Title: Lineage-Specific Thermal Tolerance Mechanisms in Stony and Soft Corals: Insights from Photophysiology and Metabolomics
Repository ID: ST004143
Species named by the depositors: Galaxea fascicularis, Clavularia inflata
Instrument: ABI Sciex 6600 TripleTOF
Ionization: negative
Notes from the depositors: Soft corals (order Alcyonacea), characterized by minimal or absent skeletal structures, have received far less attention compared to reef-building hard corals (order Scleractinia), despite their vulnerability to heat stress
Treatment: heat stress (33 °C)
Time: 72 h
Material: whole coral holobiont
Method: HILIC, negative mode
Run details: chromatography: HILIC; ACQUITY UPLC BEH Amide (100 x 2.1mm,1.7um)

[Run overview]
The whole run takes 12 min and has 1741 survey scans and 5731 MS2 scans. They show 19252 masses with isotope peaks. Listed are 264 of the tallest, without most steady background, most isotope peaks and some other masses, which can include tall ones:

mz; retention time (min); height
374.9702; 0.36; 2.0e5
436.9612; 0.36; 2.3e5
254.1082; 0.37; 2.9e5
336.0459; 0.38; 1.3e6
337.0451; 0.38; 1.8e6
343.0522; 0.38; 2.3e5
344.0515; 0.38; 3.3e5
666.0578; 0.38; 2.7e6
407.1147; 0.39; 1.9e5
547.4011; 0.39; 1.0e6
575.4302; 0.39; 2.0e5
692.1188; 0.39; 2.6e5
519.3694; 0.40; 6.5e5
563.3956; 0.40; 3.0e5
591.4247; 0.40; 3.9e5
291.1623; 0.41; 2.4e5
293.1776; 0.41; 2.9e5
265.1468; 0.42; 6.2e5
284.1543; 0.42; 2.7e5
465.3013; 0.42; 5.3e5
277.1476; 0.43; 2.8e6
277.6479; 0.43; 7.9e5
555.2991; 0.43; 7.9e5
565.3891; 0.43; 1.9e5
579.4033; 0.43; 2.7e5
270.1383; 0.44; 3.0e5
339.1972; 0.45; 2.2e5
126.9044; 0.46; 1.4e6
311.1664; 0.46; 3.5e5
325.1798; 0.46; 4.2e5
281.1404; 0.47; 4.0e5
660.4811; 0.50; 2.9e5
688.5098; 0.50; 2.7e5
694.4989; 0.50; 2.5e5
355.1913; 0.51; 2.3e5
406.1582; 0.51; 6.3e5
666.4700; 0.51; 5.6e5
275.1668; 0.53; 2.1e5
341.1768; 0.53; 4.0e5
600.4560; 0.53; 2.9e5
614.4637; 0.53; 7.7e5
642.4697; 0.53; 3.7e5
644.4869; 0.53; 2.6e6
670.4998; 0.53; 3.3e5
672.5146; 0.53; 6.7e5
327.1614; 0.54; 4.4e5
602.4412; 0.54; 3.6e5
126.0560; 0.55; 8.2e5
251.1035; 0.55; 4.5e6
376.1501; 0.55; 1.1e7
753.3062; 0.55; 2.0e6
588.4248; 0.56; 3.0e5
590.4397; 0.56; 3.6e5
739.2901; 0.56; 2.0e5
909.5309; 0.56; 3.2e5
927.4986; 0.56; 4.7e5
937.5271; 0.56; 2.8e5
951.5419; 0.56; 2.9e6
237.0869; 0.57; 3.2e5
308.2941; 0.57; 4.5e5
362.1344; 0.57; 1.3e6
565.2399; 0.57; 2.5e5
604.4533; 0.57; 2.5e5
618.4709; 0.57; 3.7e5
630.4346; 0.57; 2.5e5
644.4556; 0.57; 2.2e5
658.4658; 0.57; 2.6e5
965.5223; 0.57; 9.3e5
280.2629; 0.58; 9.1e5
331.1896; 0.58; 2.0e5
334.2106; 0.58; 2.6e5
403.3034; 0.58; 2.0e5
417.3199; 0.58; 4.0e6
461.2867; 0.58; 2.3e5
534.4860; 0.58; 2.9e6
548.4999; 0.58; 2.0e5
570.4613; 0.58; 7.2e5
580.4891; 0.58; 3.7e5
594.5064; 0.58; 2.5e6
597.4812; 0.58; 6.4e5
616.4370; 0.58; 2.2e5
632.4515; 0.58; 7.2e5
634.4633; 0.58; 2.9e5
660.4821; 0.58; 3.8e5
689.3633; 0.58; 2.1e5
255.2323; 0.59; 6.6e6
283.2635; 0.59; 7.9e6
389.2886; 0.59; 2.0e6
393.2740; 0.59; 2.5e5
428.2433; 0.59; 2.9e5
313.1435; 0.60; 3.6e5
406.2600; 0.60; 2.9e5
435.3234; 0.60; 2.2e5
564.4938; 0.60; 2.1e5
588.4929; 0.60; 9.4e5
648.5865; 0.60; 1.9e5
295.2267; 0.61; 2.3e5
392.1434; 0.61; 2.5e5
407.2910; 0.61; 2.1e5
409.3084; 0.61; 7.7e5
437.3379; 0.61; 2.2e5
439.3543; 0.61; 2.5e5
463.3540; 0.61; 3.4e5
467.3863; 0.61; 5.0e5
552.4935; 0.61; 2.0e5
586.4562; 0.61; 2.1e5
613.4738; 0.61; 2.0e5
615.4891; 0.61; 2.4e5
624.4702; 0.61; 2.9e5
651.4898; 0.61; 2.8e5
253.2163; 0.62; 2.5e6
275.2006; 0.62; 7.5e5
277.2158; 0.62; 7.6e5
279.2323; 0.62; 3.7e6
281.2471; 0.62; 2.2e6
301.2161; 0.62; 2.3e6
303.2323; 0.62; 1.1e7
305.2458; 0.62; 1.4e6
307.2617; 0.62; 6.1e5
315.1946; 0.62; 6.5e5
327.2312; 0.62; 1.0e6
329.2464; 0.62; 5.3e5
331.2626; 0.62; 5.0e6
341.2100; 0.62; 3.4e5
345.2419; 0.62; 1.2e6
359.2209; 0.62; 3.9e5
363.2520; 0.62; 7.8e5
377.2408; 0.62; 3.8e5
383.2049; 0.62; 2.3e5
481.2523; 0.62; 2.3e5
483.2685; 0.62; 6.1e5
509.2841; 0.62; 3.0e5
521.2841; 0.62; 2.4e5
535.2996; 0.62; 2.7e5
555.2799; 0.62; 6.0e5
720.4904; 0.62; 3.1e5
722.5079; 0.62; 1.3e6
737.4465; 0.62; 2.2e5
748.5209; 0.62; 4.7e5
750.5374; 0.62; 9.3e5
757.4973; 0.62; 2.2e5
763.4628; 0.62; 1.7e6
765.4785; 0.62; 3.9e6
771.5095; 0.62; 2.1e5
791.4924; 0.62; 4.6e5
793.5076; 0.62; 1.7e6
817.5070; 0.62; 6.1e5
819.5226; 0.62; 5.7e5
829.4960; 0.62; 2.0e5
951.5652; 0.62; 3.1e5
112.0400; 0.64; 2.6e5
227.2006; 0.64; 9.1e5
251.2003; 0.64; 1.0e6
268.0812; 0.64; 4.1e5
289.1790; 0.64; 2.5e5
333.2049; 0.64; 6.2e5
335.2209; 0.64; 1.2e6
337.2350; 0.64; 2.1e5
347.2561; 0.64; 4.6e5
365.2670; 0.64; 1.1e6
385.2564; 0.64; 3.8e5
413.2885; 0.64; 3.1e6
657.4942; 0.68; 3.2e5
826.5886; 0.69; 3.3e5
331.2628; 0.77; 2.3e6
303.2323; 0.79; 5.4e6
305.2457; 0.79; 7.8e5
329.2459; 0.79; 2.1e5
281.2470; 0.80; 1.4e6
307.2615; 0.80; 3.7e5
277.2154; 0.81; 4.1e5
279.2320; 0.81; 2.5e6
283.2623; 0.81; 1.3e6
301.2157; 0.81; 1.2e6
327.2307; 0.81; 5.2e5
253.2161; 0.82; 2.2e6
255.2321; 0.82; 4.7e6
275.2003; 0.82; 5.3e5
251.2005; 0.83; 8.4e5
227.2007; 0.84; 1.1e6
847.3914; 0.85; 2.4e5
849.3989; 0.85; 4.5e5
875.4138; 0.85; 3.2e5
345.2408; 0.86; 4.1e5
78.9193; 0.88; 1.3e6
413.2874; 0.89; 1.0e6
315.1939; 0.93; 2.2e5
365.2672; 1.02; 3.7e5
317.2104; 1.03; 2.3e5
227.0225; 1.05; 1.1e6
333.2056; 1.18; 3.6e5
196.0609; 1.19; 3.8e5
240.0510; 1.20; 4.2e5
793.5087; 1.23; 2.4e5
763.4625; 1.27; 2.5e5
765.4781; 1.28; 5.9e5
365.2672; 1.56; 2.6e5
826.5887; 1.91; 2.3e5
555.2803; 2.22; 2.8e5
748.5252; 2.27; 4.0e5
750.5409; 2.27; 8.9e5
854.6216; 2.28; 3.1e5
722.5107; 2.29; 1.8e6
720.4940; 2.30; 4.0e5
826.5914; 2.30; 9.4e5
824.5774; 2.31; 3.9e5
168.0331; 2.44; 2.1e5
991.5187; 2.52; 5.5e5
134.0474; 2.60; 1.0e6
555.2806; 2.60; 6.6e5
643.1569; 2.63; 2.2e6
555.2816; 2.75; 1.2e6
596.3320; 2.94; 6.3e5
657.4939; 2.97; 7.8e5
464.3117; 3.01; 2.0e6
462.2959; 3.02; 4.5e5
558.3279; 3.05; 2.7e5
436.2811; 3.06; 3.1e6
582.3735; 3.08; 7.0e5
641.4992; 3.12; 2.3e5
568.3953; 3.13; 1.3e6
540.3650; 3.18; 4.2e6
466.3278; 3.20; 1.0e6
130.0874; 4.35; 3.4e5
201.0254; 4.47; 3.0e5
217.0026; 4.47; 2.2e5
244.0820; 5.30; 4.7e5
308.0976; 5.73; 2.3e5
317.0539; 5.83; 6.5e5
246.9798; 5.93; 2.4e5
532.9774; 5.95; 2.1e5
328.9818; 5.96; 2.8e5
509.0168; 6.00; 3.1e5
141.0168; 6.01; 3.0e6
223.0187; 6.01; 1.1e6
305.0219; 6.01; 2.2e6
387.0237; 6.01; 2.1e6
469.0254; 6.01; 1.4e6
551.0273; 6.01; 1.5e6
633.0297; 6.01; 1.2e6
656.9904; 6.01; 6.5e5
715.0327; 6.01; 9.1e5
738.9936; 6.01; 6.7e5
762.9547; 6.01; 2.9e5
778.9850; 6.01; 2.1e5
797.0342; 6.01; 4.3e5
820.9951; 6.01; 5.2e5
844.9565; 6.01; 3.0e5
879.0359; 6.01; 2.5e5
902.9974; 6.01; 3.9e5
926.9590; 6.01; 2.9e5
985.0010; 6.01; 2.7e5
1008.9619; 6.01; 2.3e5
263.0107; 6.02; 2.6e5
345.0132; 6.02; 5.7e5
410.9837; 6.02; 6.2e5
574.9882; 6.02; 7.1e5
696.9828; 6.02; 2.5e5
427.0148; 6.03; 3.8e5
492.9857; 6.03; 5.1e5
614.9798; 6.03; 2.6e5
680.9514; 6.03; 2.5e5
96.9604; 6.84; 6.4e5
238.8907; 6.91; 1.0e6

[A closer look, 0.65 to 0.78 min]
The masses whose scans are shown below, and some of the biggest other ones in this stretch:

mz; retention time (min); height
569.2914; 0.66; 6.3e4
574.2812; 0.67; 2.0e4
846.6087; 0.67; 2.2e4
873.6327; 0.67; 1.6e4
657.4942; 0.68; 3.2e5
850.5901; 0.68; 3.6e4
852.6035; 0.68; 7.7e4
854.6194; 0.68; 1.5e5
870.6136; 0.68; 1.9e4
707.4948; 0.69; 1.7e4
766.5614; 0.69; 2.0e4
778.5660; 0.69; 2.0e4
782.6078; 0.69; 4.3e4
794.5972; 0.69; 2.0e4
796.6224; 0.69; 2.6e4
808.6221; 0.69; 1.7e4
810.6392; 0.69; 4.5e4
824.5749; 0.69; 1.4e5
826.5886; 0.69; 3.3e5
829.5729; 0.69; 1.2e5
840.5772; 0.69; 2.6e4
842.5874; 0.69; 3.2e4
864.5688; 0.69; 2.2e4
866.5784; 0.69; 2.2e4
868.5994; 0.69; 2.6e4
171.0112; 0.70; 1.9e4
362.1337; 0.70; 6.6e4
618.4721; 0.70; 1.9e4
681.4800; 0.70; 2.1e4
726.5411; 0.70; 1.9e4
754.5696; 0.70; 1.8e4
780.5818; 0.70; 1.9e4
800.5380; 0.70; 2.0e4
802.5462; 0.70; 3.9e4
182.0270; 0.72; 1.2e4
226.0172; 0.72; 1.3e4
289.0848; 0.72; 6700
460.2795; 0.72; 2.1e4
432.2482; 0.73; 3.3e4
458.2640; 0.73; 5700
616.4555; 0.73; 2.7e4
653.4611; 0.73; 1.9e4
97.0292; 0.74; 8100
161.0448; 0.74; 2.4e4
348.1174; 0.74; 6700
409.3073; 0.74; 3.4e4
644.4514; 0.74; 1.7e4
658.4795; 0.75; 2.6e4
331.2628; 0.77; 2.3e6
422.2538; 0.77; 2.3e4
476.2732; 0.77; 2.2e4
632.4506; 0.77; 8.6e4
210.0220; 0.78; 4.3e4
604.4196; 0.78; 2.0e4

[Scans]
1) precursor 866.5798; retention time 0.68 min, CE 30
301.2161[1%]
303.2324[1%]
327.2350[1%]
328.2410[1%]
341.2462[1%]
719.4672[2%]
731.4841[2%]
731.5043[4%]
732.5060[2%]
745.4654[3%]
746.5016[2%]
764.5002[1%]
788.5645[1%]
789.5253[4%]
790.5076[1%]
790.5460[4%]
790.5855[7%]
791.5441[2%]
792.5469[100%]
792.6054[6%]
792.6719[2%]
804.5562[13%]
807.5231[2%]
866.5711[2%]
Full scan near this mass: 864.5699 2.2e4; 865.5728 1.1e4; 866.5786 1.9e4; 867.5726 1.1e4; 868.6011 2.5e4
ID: Probably PC 38:6, C46H80NO8P, as [M+CH3COO]-. What was isolated is the M+2 isotope of that ion.

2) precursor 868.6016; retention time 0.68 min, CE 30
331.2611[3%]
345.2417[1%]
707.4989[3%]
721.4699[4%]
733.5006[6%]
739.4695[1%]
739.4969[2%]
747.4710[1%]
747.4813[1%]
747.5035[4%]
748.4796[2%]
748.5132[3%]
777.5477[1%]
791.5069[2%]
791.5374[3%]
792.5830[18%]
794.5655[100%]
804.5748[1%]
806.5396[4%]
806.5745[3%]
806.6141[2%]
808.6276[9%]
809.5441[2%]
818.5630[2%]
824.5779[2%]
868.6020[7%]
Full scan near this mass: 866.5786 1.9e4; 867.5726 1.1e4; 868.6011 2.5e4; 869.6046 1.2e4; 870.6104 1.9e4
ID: Ion formula probably C48H87NO10P-.
Assigned peaks:
733.5006 C39H74O10P- (loss of C9H13N)
792.5830 C46H83NO7P- (loss of C2H4O3)
794.5655 C45H81NO8P- (loss of C3H6O2)
806.5396 C45H77NO9P-
868.6020 precursor

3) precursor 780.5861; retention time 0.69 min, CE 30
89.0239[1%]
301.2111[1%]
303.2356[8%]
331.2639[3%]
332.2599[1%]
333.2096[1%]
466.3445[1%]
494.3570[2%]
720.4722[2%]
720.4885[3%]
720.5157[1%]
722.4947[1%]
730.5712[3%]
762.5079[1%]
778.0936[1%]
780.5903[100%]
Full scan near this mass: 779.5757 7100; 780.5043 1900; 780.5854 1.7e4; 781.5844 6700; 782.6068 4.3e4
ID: Ion formula probably C45H83NO7P-.
Assigned peaks:
89.0239 C3H5O3-
331.2639 C22H35O2-
332.2599 C21H34NO2-
466.3445 C27H49NO3P-
494.3570 C25H53NO6P-
730.5712 C41H81NO7P- (loss of C4H2)
780.5903 precursor

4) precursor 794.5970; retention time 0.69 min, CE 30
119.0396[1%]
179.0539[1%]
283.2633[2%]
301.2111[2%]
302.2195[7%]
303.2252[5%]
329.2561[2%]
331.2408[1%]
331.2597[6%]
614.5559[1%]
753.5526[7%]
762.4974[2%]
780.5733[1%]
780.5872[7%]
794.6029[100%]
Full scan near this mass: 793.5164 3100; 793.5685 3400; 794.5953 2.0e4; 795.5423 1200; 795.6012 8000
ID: Ion formula probably C46H85NO7P-. Another ion of the same compound would help confirm this.

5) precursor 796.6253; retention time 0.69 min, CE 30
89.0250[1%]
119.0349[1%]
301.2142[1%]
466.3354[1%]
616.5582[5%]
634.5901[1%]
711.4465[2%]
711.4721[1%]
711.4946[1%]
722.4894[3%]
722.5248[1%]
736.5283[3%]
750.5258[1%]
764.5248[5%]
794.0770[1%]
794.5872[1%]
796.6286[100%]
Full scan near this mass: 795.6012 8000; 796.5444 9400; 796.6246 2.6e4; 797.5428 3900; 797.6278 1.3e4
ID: Ion formula probably C46H86NO9-.

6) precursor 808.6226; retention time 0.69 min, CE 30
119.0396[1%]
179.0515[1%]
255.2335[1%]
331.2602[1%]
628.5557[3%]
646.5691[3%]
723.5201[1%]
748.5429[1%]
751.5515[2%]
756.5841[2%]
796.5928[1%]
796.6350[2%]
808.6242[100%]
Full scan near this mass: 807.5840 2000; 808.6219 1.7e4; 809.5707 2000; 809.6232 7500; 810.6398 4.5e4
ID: Ion formula probably C47H86NO9-.
Assigned peaks:
179.0515 C13H7O-
255.2335 C16H31O2-
628.5557 C37H74NO6- (loss of C10H12O3)
756.5841 C46H78NO7-
808.6242 precursor

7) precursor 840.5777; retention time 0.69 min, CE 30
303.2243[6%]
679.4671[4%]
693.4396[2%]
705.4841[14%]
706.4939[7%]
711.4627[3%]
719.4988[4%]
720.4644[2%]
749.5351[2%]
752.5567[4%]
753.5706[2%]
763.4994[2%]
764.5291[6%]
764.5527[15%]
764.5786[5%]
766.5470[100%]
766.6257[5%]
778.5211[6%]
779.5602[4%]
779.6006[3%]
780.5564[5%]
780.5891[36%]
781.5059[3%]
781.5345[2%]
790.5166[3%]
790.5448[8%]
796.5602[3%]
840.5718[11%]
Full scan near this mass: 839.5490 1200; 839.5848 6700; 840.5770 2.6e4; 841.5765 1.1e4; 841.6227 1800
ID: Ion formula probably C46H83NO10P-. This scan alone may not settle the call.

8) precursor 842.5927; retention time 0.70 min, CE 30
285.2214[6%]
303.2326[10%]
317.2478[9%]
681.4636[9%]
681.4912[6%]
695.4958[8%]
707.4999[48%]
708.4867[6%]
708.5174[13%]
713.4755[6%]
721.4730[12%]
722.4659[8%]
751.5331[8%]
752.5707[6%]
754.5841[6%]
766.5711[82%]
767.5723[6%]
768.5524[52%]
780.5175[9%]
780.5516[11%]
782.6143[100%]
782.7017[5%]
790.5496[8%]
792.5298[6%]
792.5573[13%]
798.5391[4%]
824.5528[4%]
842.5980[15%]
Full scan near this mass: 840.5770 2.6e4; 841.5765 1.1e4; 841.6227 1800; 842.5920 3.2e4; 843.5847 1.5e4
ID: Ion formula probably C46H85NO10P-. Another ion of the same compound would help confirm this.
Assigned peaks:
285.2214 C20H29O-
303.2326 C20H31O2-
317.2478 C21H33O2-
707.4999 C41H72O7P- (loss of C5H13NO3)
713.4755 C39H70O9P- (loss of C7H15NO)
766.5711 C44H81NO7P- (loss of C2H4O3)
768.5524 C43H79NO8P- (loss of C3H6O2)
780.5175 C43H75NO9P-
780.5516 C44H79NO8P- (loss of C2H6O2)
842.5980 precursor

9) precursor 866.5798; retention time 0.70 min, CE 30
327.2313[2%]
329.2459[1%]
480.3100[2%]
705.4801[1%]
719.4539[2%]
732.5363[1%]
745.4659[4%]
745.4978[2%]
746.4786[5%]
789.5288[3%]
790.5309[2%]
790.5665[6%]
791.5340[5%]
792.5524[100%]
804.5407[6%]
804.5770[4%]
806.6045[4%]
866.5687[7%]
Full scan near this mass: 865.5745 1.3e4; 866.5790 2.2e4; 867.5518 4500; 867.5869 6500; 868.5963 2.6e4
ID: Ion formula probably C48H83NO10P-. What was isolated is the M+2 isotope of that ion.

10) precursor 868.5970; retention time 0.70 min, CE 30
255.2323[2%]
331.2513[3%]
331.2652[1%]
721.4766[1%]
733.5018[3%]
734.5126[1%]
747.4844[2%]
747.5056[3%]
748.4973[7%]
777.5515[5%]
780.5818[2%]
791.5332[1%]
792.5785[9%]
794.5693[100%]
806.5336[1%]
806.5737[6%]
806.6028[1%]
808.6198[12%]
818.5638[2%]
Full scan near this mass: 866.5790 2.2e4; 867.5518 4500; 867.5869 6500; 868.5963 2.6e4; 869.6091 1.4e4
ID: Ion formula probably C48H87NO10P-.
Assigned peaks:
792.5785 C42H83NO10P- (loss of C6H4)
794.5693 C45H81NO8P- (loss of C3H6O2)

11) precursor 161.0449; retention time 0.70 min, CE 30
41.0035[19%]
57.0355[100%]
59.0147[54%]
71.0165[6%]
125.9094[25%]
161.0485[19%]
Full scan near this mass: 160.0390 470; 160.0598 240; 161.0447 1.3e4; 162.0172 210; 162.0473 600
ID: Composition C6H9O5-; not identified further.
Assigned peaks:
41.0035 C2HO- (loss of C4H8O4)
57.0355 C3H5O- (loss of C3H4O4)
59.0147 C2H3O2- (loss of C4H6O3)

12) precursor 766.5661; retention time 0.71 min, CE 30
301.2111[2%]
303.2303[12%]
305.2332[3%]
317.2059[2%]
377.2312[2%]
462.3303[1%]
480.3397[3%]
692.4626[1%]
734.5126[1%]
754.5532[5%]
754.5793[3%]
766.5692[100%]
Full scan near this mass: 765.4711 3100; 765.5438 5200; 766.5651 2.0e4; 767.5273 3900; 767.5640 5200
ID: Tentatively the lipid PC O-36:4 (C44H82NO7P, [M-H]-). Another ion of the same compound would help confirm this.
Assigned peaks:
303.2303 C20H31O2-
462.3303 C24H49NO5P-
766.5692 precursor

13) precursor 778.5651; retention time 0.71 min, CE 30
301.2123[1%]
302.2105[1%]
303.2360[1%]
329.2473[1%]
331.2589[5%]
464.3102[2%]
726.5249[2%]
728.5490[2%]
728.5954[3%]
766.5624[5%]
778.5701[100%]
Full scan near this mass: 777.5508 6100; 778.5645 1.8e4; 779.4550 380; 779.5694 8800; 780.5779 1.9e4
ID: Ion formula probably C45H81NO7P-. This scan alone may not settle the call.

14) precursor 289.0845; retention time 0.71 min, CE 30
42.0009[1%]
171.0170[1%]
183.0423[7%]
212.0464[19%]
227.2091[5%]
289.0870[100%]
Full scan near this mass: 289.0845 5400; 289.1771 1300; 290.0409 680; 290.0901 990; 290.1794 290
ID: Candidate ion formulas, none certain: C11H17N2O5S- 0.12.

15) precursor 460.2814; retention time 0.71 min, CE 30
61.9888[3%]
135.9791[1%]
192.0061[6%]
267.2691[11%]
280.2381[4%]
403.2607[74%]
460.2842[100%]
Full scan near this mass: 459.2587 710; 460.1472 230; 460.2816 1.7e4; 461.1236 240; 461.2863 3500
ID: Candidate ion formulas, none certain: C23H43NO6P- 0.89. If right, neutral C23H44NO6P, [M-H]-. Assuming C23H43NO6P-: fragment formulas: 403.2607 C21H40O5P-, 267.2691 C18H35O-, 192.0061 C5H7NO5P-.

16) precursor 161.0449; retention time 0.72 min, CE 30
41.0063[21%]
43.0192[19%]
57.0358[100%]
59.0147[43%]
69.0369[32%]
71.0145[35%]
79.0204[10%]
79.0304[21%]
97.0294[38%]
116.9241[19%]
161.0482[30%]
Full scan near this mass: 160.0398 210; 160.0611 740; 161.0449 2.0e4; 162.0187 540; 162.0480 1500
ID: Composition C6H9O5-; not identified further.
Assigned peaks:
43.0192 C2H3O- (loss of C4H6O4)
57.0358 C3H5O- (loss of C3H4O4)
59.0147 C2H3O2- (loss of C4H6O3)
71.0145 C3H3O2- (loss of C3H6O3)
97.0294 C5H5O2- (loss of CH2O2 + H2O)

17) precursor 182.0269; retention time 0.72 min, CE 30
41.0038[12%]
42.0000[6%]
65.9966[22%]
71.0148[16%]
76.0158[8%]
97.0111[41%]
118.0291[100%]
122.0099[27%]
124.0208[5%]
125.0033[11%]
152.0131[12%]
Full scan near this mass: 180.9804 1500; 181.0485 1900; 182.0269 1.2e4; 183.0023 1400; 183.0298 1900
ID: Composition C8H8NO2S-; not identified further. Another ion of the same compound would help confirm this.
Assigned peaks:
41.0038 C2HO- (loss of C6H7NOS)
42.0000 CNO- (loss of C7H8OS)
71.0148 C3H3O2- (loss of C5H5NS)
97.0111 C5H5S- (loss of C3H3NO2)
118.0291 C7H4NO- (loss of CH4OS)

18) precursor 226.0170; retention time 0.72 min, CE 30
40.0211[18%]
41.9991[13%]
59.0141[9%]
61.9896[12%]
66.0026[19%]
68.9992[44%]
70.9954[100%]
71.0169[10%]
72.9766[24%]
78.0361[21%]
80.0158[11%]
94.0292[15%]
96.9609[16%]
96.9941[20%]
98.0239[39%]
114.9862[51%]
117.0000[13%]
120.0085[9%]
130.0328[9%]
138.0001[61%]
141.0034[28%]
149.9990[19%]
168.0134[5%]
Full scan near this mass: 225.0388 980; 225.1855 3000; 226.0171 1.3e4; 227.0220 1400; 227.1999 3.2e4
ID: Candidate ion formulas, none certain: C9H8NO4S- 0.87. Assuming C9H8NO4S-: assigned ions: 168.0134 C7H6NO2S-, 138.0001 C6H4NOS-, 117.0000 C4H5O2S-, 114.9862 C4H3O2S-, 98.0239 C4H4NO2-, 96.9941 C4HO3-, 96.9609 HO4S-, 94.0292 C5H4NO-, 78.0361 C5H4N-, 72.9766 C2HOS-, 70.9954 C3H3S-, 68.9992 C3HO2-, 59.0141 C2H3O2-, 41.9991 CNO-.

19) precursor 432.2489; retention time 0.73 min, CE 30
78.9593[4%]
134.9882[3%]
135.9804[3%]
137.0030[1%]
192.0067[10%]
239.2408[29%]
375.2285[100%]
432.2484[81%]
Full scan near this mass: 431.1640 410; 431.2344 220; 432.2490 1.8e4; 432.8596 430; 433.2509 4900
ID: Ion C21H39NO6P-, likely [M-H]- of C21H40NO6P; structure open.
Chance of each structure for C21H40NO6P [M-H]-:
14% CCCCCCCCCCCCCCC=COCC(O)COP(=O)(O)OCC#N (in silico)
86% not listed
Assigned peaks:
192.0067 C5H7NO5P-
375.2285 C19H36O5P- (loss of C2H3NO)
432.2484 precursor

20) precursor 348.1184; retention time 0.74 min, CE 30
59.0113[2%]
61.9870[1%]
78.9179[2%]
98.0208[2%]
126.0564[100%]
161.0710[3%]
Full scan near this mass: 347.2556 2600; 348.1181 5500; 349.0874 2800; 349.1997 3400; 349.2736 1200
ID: Ion formula probably C14H17F3N3O4-. Another ion of the same compound would help confirm this.

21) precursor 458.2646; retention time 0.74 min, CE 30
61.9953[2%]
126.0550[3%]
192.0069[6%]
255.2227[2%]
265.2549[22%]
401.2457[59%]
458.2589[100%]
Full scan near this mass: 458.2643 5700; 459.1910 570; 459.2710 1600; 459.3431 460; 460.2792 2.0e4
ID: Candidate ion formulas, none certain: C23H41NO6P- 0.88. If right, neutral C23H42NO6P, [M-H]-. Assuming C23H41NO6P-: assigned product ions: 401.2457 C21H38O5P-, 265.2549 C18H33O-, 126.0550 C6H8NO2-.

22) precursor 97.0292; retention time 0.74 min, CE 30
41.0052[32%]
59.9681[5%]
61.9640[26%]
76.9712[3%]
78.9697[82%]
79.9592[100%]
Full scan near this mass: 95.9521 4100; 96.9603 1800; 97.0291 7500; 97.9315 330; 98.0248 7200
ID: Elutes with scan 16, whose fragments include this mass, so it may be a piece formed before the scan. From this scan alone: Composition C5H5O2-; not identified further. This scan alone may not settle the call. Much of the strong signal is not assigned to this ion.

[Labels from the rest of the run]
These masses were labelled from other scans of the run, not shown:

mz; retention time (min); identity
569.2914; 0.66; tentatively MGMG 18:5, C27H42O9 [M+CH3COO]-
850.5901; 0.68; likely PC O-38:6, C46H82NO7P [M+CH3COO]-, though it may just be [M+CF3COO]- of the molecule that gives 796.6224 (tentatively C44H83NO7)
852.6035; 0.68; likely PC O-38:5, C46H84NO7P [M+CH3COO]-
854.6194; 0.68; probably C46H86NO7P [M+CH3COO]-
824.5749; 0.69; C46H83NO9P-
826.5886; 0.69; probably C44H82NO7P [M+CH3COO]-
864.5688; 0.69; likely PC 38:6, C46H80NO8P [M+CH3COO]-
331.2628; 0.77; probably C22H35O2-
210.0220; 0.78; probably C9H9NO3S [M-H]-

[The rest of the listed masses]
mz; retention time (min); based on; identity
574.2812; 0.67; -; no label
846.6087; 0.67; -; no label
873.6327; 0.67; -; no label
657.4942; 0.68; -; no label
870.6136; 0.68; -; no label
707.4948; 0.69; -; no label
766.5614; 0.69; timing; probably [M-H]- of the molecule that gives 826.5886 (C44H82NO7P)
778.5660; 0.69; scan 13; tentatively C45H81NO7P-
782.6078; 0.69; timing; probably [M+HCOO]- of the molecule that gives 796.6224 (tentatively C44H83NO7)
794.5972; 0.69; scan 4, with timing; probably [M-H]- of the molecule that gives 854.6194 (C46H86NO7P)
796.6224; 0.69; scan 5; tentatively C46H86NO9-, which with 782.6078 fits [M+CH3COO]- of C44H83NO7
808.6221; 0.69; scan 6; tentatively C47H86NO9-
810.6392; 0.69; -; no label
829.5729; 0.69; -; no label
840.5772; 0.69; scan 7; tentatively C46H83NO10P-
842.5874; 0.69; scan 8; tentatively C46H85NO10P-
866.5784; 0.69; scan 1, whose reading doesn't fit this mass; no label
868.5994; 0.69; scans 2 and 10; tentatively C48H87NO10P-
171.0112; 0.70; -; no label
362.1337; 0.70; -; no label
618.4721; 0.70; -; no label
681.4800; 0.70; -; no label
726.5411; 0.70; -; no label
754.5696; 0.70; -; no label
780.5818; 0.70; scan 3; tentatively C45H83NO7P-
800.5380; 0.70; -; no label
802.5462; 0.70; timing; probably [M+Cl]- of the molecule that gives 826.5886 (C44H82NO7P)
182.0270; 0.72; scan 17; probably C8H8NO2S-
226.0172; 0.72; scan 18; no label
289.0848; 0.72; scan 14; no label
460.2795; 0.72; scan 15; no label
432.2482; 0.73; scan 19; probably C21H40NO6P [M-H]-
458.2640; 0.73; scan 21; no label
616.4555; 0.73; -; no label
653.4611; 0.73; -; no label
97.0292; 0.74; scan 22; probably C5H5O2- (the spectrum may be mixed)
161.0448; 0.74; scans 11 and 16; C6H9O5-
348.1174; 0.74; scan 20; tentatively C14H17F3N3O4-
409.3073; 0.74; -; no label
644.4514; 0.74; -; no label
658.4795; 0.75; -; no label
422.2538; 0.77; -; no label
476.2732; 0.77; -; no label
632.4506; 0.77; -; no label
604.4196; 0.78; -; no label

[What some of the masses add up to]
- At 0.68 min, 2 masses probably come from one molecule, C46H86NO7P: 854.6194 [M+CH3COO]- and 794.5972 [M-H]-.
- At 0.69 min, 3 masses probably come from one molecule, C44H82NO7P: 826.5886 [M+CH3COO]-, 766.5614 [M-H]- and 802.5462 [M+Cl]-.
- At 0.69 min, 2 masses probably come from one molecule, C44H83NO7: 796.6224 [M+CH3COO]- and 782.6078 [M+HCOO]-.